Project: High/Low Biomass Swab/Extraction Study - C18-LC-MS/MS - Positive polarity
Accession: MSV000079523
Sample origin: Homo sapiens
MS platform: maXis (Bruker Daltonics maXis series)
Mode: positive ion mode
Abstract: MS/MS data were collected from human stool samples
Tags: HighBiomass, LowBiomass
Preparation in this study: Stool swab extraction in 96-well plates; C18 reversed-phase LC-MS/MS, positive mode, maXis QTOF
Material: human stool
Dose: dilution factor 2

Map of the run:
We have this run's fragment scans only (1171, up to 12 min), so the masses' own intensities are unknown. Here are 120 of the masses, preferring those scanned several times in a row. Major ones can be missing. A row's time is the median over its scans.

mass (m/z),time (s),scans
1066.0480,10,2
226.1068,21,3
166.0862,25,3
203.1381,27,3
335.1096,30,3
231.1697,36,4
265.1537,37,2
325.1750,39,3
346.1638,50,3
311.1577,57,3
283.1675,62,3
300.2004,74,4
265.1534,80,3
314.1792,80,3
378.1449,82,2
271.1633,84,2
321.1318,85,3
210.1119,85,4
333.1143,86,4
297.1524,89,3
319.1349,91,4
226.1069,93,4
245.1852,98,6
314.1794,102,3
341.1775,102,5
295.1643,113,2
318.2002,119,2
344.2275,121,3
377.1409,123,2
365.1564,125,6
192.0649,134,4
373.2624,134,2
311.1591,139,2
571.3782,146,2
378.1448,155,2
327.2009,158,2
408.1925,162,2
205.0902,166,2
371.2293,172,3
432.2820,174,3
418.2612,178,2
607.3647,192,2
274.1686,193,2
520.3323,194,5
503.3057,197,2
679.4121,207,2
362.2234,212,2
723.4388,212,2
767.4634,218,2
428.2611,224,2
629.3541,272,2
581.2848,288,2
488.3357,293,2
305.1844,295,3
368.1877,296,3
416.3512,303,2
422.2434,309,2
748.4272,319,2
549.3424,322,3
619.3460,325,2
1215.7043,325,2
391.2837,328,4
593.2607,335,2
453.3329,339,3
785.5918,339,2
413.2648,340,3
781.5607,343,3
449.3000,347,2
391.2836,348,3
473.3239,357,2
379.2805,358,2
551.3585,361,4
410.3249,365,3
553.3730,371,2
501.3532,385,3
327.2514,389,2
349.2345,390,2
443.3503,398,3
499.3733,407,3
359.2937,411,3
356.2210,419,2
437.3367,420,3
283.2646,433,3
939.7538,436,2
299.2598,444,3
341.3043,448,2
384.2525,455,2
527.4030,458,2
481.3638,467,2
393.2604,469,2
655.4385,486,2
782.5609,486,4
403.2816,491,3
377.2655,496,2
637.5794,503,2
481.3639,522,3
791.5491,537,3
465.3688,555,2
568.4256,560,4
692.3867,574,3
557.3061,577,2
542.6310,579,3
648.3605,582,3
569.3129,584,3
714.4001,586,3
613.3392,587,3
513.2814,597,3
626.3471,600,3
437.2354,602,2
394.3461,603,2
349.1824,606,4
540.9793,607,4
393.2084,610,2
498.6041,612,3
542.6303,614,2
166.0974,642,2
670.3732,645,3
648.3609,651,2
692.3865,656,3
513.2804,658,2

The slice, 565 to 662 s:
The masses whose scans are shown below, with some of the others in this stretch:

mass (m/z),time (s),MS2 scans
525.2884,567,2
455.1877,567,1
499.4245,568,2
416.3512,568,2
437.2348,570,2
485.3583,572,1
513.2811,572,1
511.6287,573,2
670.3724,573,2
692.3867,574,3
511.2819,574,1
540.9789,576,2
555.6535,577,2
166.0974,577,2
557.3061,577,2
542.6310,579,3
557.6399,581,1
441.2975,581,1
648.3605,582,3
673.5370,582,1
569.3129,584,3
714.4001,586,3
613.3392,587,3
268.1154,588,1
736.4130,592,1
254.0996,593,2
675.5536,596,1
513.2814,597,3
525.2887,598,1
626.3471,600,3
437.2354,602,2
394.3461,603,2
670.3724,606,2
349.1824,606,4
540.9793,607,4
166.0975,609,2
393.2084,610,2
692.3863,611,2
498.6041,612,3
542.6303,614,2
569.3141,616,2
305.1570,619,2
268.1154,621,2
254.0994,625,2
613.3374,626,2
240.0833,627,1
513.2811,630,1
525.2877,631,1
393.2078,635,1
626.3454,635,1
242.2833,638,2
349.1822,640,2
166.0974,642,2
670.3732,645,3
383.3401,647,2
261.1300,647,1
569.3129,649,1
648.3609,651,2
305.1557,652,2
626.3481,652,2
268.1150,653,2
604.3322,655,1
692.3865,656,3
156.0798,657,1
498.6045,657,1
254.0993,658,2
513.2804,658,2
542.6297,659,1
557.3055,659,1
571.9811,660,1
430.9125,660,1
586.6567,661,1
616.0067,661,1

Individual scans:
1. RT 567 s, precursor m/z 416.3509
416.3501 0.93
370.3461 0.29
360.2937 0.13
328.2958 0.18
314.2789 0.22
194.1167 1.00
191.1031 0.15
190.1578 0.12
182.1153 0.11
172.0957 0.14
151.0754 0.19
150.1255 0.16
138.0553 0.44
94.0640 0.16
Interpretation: Best ion formula, uncertain: C27H46NO2+. Estimated probability 0.80.
Fragment ions: 94.0640 = C6H8N+; 138.0553 = C7H8NO2+; 151.0754 = C9H11O2+; 190.1578 = C13H20N+; 194.1167 = C11H16NO2+; 370.3461 = C26H44N+ (loss of CH2O2); 416.3501 = precursor

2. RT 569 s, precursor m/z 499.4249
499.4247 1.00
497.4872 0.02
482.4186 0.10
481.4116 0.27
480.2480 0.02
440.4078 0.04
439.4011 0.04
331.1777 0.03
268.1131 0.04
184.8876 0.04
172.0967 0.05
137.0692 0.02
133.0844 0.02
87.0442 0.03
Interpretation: Best ion formula, uncertain: C32H55N2O2+. Estimated probability 0.79.
Fragment ions: 87.0442 = C4H7O2+; 439.4011 = C30H51N2+ (loss of C2H4O2); 481.4116 = C32H53N2O+ (loss of H2O); 499.4247 = precursor

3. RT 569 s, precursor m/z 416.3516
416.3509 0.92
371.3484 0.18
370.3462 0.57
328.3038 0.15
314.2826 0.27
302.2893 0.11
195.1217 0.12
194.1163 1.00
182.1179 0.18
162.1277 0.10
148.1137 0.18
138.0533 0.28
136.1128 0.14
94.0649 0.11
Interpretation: Best ion formula, uncertain: C27H46NO2+. A better scan would help confirm this. Estimated probability 0.79.
Fragment ions: 94.0649 = C6H8N+; 162.1277 = C11H16N+; 194.1163 = C11H16NO2+; 314.2826 = C22H36N+; 370.3462 = C26H44N+ (loss of CH2O2); 416.3509 = precursor

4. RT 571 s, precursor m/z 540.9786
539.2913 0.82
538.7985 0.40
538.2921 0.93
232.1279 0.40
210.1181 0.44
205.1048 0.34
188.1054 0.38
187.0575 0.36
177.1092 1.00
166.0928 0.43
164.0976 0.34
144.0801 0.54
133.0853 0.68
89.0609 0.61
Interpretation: Small ions: 144.0801 C10H10N+, 133.0853 C6H13O3+. Often a marker: 133.0853 (polyethylene glycol unit); isomers are possible.

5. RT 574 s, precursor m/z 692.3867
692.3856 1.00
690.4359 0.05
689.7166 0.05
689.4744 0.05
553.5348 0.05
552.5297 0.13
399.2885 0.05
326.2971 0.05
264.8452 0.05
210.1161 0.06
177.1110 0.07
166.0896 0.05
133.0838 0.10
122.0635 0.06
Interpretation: No confident match or formula.

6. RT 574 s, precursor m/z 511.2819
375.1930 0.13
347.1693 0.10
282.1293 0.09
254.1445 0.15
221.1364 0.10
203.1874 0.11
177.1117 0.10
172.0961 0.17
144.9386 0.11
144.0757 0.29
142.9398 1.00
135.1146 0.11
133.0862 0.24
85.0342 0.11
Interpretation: Small ions: 144.0757 C5H10N3O2+, 133.0862 C6H13O3+. Often a marker: 133.0862 (polyethylene glycol unit); isomers are possible.

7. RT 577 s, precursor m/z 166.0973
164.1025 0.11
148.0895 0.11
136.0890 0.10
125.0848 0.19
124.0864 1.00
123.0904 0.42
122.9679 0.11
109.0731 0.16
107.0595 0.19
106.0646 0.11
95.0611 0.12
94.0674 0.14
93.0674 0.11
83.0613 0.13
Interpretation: C8H12N3O+; most likely C8H11N3O as [M+H]+. No structure assigned. Estimated probability 0.81.
Candidates for C8H11N3O [M+H]+, with the chance of each: CC(=O)Nc1c(N)cccc1N (in silico): 0.05; CC(=O)Nc1ccc(C)c(N)n1 (in silico): 0.04; CC(=O)Nc1nc(N)ccc1C (in silico): 0.04; something else: 0.87
Fragment ions: 106.0646 = C7H8N+ (loss of CH4N2O); 107.0595 = C6H7N2+ (loss of C2H5NO); 123.0904 = C7H11N2+ (loss of HNCO); 124.0864 = C6H10N3+ (loss of C2H2O)

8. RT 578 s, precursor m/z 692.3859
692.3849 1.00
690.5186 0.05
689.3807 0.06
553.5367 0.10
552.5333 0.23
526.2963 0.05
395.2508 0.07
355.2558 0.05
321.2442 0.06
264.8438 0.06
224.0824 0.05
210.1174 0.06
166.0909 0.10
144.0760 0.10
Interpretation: Small ions: 144.0760 C5H10N3O2+.

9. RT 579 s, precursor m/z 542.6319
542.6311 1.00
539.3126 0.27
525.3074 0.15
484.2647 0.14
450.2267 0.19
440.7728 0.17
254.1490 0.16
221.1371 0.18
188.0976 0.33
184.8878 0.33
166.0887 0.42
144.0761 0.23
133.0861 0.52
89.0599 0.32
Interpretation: Small ions: 144.0761 C5H10N3O2+, 133.0861 C6H13O3+, 89.0599 C4H9O2+. Often a marker: 133.0861 (polyethylene glycol unit), 89.0599 (polyethylene glycol unit); isomers are possible.

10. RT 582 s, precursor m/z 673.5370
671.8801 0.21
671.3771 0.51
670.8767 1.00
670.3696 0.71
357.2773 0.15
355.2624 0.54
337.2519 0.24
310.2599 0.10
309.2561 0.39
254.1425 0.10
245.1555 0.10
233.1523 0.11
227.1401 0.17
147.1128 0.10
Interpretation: Best ion formula, uncertain: C42H73O6+. Some main peaks are unassigned, so the spectrum may be mixed.

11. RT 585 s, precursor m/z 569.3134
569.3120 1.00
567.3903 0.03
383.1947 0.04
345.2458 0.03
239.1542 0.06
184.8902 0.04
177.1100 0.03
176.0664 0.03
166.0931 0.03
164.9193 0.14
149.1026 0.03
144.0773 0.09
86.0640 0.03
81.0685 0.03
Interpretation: Unknown.

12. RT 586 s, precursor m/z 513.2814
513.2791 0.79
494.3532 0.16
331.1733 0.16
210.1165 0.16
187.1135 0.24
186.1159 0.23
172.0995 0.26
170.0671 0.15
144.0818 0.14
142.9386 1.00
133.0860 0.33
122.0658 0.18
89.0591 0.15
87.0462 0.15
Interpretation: Small ions: 133.0860 C6H13O3+, 89.0591 C4H9O2+. Often a marker: 133.0860 (polyethylene glycol unit), 89.0591 (polyethylene glycol unit); isomers are possible.

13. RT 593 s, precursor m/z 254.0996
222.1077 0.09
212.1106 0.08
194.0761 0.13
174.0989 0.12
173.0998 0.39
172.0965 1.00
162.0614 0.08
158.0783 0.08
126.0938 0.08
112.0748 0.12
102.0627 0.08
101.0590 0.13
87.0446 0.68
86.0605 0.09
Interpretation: Small ions: 172.0965 C8H14NO3+.

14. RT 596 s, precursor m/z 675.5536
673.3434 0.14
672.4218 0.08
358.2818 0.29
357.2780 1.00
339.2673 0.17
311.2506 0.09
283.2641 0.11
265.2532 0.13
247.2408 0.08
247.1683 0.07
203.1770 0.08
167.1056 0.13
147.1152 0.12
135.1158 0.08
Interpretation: Ion formula C42H75O6+; adduct and structure open. Estimated probability 0.94.
Fragment ions: 135.1158 = C10H15+; 167.1056 = C10H15O2+; 247.1683 = C16H23O2+; 247.2408 = C18H31+; 339.2673 = C24H35O+; 357.2780 = C24H37O2+

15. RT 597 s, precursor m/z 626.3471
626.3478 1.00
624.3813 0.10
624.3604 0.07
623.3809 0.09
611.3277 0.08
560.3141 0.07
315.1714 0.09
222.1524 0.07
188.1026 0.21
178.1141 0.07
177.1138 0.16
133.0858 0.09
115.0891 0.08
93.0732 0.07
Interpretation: Small ions: 133.0858 C6H13O3+. Often a marker: 133.0858 (polyethylene glycol unit); isomers are possible.

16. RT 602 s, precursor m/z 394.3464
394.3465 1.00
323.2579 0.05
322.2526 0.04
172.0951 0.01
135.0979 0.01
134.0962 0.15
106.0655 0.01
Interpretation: Likely DODPA, CC(C)(C)CC(C)(C)c1ccc(Nc2ccc(C(C)(C)CC(C)(C)C)cc2)cc1 (C28H43N, [M+H]+). Estimated probability 0.71. Class: Benzene and substituted derivatives.
Candidates for C28H43N [M+H]+, with the chance of each: DODPA, CC(C)(C)CC(C)(C)c1ccc(Nc2ccc(C(C)(C)CC(C)(C)C)cc2)cc1: 0.71; CCCCCC(C)(C)c1ccc(Nc2ccc(C(C)(C)CCCCC)cc2)cc1: 0.12; CCC(C)(C)C(C)(C)c1ccc(Nc2ccc(C(C)(C)C(C)(C)CC)cc2)cc1: 0.04; something else: 0.13
Fragment ions: 106.0655 = C7H8N+; 134.0962 = C9H12N+; 322.2526 = C23H32N+ (loss of C5H12); 394.3465 = precursor

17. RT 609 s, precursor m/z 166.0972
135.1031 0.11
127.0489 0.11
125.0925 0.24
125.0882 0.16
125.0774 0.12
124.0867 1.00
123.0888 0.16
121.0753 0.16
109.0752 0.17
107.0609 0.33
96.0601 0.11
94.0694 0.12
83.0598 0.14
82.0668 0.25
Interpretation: C8H12N3O+; most likely C8H11N3O as [M+H]+. No structure assigned. Estimated probability 0.76.
Fragment ions: 83.0598 = C4H7N2+ (loss of C4H5NO); 107.0609 = C6H7N2+ (loss of C2H5NO); 109.0752 = C6H9N2+ (loss of C2H3NO); 121.0753 = C7H9N2+ (loss of CH3NO); 124.0867 = C6H10N3+ (loss of C2H2O)

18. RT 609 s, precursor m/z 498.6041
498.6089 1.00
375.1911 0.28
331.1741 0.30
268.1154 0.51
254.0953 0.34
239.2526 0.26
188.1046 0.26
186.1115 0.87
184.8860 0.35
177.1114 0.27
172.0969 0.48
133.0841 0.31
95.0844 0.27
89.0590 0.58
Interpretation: Small ions: 172.0969 C8H14NO3+, 89.0590 C4H9O2+. Often a marker: 89.0590 (polyethylene glycol unit); isomers are possible.

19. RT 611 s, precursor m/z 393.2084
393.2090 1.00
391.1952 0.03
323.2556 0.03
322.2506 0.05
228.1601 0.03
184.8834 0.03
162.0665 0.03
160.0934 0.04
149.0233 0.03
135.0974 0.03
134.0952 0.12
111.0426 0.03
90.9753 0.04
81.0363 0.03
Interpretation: Small ions: 134.0952 C9H12N+.

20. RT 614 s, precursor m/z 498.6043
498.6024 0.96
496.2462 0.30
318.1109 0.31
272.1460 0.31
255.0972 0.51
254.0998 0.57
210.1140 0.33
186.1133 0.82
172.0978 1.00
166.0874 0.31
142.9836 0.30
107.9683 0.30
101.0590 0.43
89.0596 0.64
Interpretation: Small ions: 89.0596 C4H9O2+. Often a marker: 89.0596 (polyethylene glycol unit); isomers are possible.

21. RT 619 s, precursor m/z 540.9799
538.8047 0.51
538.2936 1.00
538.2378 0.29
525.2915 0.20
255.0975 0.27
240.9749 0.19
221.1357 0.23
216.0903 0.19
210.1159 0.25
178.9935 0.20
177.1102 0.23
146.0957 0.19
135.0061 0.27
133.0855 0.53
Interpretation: Small ions: 146.0957 C10H12N+, 133.0855 C6H13O3+. Often a marker: 133.0855 (polyethylene glycol unit); isomers are possible.

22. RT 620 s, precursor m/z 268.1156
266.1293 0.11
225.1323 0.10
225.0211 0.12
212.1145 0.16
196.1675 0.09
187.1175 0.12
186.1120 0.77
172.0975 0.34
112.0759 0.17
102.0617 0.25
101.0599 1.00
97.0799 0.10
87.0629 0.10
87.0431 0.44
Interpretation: Small ions: 112.0759 C6H10NO+, 101.0599 C5H9O2+, 87.0431 C4H7O2+.

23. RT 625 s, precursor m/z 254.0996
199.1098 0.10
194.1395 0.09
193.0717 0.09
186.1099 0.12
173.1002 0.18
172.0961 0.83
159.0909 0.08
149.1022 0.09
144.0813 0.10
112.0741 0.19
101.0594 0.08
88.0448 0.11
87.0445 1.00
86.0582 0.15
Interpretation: C10H17NNaO5+; most likely C10H17NO5 as [M+Na]+. No structure assigned. Estimated probability 0.72. Class: Carboxylic acids and derivatives. A better scan would help confirm this.
Candidates for C10H17NO5 [M+Na]+, with the chance of each: 2-[acetyl(2-acetyloxyethyl)amino]ethyl acetate, CC(=O)OCCN(CCOC(C)=O)C(C)=O: 0.37; something else: 0.63
Fragment ions: 87.0445 = C4H7O2+; 101.0594 = C5H9O2+; 172.0961 = C8H14NO3+ (loss of C2H3NaO2)

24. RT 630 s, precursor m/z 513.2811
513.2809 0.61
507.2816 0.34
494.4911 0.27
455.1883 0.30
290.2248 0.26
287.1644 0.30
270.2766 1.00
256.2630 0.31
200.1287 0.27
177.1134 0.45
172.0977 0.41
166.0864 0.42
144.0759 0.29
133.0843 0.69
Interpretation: Small ions: 166.0864 C9H12NO2+, 144.0759 C5H10N3O2+.

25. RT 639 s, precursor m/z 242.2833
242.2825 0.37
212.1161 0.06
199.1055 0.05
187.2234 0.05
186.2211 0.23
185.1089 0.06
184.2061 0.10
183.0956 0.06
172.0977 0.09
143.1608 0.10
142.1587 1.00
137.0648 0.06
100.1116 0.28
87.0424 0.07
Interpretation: Ion formula C16H36N+; adduct and structure open. Estimated probability 1.00. Class: Organonitrogen compounds.
Fragment ions: 100.1116 = C6H14N+; 142.1587 = C9H20N+; 184.2061 = C12H26N+ (loss of C4H10); 186.2211 = C12H28N+ (loss of C4H8); 242.2825 = precursor

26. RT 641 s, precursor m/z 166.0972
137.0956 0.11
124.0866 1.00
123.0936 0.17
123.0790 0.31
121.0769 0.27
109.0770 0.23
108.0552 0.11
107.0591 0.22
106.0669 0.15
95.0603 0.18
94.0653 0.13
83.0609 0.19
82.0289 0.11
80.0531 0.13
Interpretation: C8H12N3O+; most likely C8H11N3O as [M+H]+. No structure assigned. Estimated probability 0.79.
Candidates for C8H11N3O [M+H]+, with the chance of each: CC(=O)Nc1c(N)cccc1N (in silico): 0.05; CC(=O)Nc1cc(C)cc(N)n1 (in silico): 0.05; CC(=O)Nc1ccc(C)c(N)n1 (in silico): 0.04; something else: 0.86
Fragment ions: 82.0289 = C4H4NO+ (loss of C4H8N2); 83.0609 = C4H7N2+ (loss of C4H5NO); 94.0653 = C6H8N+ (loss of C2H4N2O); 95.0603 = C5H7N2+ (loss of C3H5NO); 107.0591 = C6H7N2+ (loss of C2H5NO); 108.0552 = C5H6N3+ (loss of C3H6O); 123.0790 = C6H9N3+•; 124.0866 = C6H10N3+ (loss of C2H2O)

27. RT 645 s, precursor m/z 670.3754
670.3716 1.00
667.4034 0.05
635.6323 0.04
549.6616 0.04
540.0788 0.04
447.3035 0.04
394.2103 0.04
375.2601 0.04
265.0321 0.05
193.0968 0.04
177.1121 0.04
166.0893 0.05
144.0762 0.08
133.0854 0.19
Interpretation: Small ions: 144.0762 C5H10N3O2+, 133.0854 C6H13O3+. Often a marker: 133.0854 (polyethylene glycol unit); isomers are possible.

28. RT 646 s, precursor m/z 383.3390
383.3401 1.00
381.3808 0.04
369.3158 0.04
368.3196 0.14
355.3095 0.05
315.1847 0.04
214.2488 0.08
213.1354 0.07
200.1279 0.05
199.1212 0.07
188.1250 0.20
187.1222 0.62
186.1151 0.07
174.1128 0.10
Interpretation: Best ion formula, uncertain: C26H43N2+. A better scan would help confirm this. Estimated probability 0.77.
Fragment ions: 186.1151 = C12H14N2+•; 187.1222 = C12H15N2+; 355.3095 = C24H39N2+ (loss of C2H4); 383.3401 = precursor

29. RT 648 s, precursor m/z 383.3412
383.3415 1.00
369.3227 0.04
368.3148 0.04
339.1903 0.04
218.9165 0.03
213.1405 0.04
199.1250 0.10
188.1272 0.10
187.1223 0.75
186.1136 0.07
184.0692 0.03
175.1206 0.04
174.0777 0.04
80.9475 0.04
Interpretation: Best ion formula, uncertain: C26H43N2+. Estimated probability 0.80.
Fragment ions: 187.1223 = C12H15N2+; 383.3415 = precursor

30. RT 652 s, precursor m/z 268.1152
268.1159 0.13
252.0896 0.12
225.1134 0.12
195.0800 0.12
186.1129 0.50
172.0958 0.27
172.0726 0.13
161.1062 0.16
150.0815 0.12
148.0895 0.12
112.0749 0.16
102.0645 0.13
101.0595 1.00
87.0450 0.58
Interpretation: Small ions: 161.1062 C10H13N2+, 101.0595 C5H9O2+.

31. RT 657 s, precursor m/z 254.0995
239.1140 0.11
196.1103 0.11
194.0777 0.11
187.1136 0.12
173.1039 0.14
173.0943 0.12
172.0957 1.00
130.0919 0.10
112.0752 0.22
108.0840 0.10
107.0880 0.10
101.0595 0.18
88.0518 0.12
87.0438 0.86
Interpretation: Precursor loses C2H4O2 to 194.0777. Small ions: 112.0752 C6H10NO+, 101.0595 C5H9O2+, 87.0438 C4H7O2+.

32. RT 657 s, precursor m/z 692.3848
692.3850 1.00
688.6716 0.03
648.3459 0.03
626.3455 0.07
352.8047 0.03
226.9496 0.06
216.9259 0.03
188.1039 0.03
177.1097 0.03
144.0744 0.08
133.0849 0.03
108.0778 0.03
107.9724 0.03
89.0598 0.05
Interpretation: Small ions: 89.0598 C4H9O2+. Often a marker: 89.0598 (polyethylene glycol unit); isomers are possible.

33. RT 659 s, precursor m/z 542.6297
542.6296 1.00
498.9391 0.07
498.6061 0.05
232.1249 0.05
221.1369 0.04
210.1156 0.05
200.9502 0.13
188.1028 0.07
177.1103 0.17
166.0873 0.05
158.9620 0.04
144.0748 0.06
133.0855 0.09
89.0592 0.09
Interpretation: Small ions: 133.0855 C6H13O3+, 89.0592 C4H9O2+. Often a marker: 133.0855 (polyethylene glycol unit), 89.0592 (polyethylene glycol unit); isomers are possible.

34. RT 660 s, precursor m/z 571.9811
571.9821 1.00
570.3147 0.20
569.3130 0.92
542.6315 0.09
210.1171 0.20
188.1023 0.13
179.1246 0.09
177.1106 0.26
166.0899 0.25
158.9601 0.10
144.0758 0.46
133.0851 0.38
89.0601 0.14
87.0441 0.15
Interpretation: Small ions: 144.0758 C5H10N3O2+, 89.0601 C4H9O2+, 87.0441 C4H7O2+.

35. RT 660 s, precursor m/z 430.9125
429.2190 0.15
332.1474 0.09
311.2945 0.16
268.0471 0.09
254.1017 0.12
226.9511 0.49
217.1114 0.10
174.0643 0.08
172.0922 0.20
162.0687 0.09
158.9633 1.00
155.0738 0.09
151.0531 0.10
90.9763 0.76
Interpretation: Not annotated.

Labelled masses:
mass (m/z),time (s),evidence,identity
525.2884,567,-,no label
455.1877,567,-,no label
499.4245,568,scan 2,tentatively C32H55N2O2+
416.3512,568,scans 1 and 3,tentatively C27H46NO2+
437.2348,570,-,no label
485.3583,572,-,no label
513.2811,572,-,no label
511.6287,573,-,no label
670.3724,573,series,"likely a PEG-type polymer or detergent, one of a series 44.026 Da apart in neutral mass"
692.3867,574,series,"likely a PEG-type polymer or detergent, one of a series 44.026 Da apart in neutral mass"
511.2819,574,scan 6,no label
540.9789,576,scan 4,no label
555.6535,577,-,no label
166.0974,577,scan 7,probably C8H11N3O [M+H]+
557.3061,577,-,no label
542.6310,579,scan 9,no label
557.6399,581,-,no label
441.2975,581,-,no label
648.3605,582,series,"likely a PEG-type polymer or detergent, one of a series 44.026 Da apart in neutral mass"
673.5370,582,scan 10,tentatively C42H73O6+ (the spectrum may be mixed)
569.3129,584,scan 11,no label
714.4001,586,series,"likely a PEG-type polymer or detergent, one of a series 44.026 Da apart in neutral mass"
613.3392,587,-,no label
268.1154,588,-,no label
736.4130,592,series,"likely a PEG-type polymer or detergent, one of a series 44.026 Da apart in neutral mass"
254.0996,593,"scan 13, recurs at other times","no label (perhaps background, or a peak's tail)"
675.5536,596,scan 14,C42H75O6+
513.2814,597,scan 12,no label
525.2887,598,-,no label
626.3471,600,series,"likely a PEG-type polymer or detergent, one of a series 44.026 Da apart in neutral mass"
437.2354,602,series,"likely a PEG-type polymer or detergent, one of a series 44.026 Da apart in neutral mass"
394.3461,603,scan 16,"likely DODPA, C28H43N [M+H]+, usually a lab contaminant"
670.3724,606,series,"likely a PEG-type polymer or detergent, one of a series 44.026 Da apart in neutral mass"
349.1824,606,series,"likely a PEG-type polymer or detergent, one of a series 44.026 Da apart in neutral mass"
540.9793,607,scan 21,no label
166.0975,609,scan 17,probably C8H11N3O [M+H]+
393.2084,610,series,"likely a PEG-type polymer or detergent, one of a series 44.026 Da apart in neutral mass"
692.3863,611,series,"likely a PEG-type polymer or detergent, one of a series 44.026 Da apart in neutral mass"
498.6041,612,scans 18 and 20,no label
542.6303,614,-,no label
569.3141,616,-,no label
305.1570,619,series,"likely a PEG-type polymer or detergent, one of a series 44.026 Da apart in neutral mass"
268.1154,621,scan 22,no label
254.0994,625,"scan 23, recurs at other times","probably C10H17NO5 [M+Na]+ (perhaps background, or a peak's tail)"
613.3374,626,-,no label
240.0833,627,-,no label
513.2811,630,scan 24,no label
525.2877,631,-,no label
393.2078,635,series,"likely a PEG-type polymer or detergent, one of a series 44.026 Da apart in neutral mass"
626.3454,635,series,"likely a PEG-type polymer or detergent, one of a series 44.026 Da apart in neutral mass"
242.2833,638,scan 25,C16H36N+
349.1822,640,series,"likely a PEG-type polymer or detergent, one of a series 44.026 Da apart in neutral mass"
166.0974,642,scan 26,probably C8H11N3O [M+H]+
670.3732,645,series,"likely a PEG-type polymer or detergent, one of a series 44.026 Da apart in neutral mass"
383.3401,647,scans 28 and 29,tentatively C26H43N2+
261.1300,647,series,"likely a PEG-type polymer or detergent, one of a series 44.026 Da apart in neutral mass"
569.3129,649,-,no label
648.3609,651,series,"likely a PEG-type polymer or detergent, one of a series 44.026 Da apart in neutral mass"
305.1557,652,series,"likely a PEG-type polymer or detergent, one of a series 44.026 Da apart in neutral mass"
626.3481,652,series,"likely a PEG-type polymer or detergent, one of a series 44.026 Da apart in neutral mass"
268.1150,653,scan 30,no label
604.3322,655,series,"likely a PEG-type polymer or detergent, one of a series 44.026 Da apart in neutral mass"
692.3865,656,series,"likely a PEG-type polymer or detergent, one of a series 44.026 Da apart in neutral mass"
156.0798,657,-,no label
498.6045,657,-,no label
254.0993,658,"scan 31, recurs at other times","no label (perhaps background, or a peak's tail)"
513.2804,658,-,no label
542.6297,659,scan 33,no label
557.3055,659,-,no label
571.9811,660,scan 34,no label
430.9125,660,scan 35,no label
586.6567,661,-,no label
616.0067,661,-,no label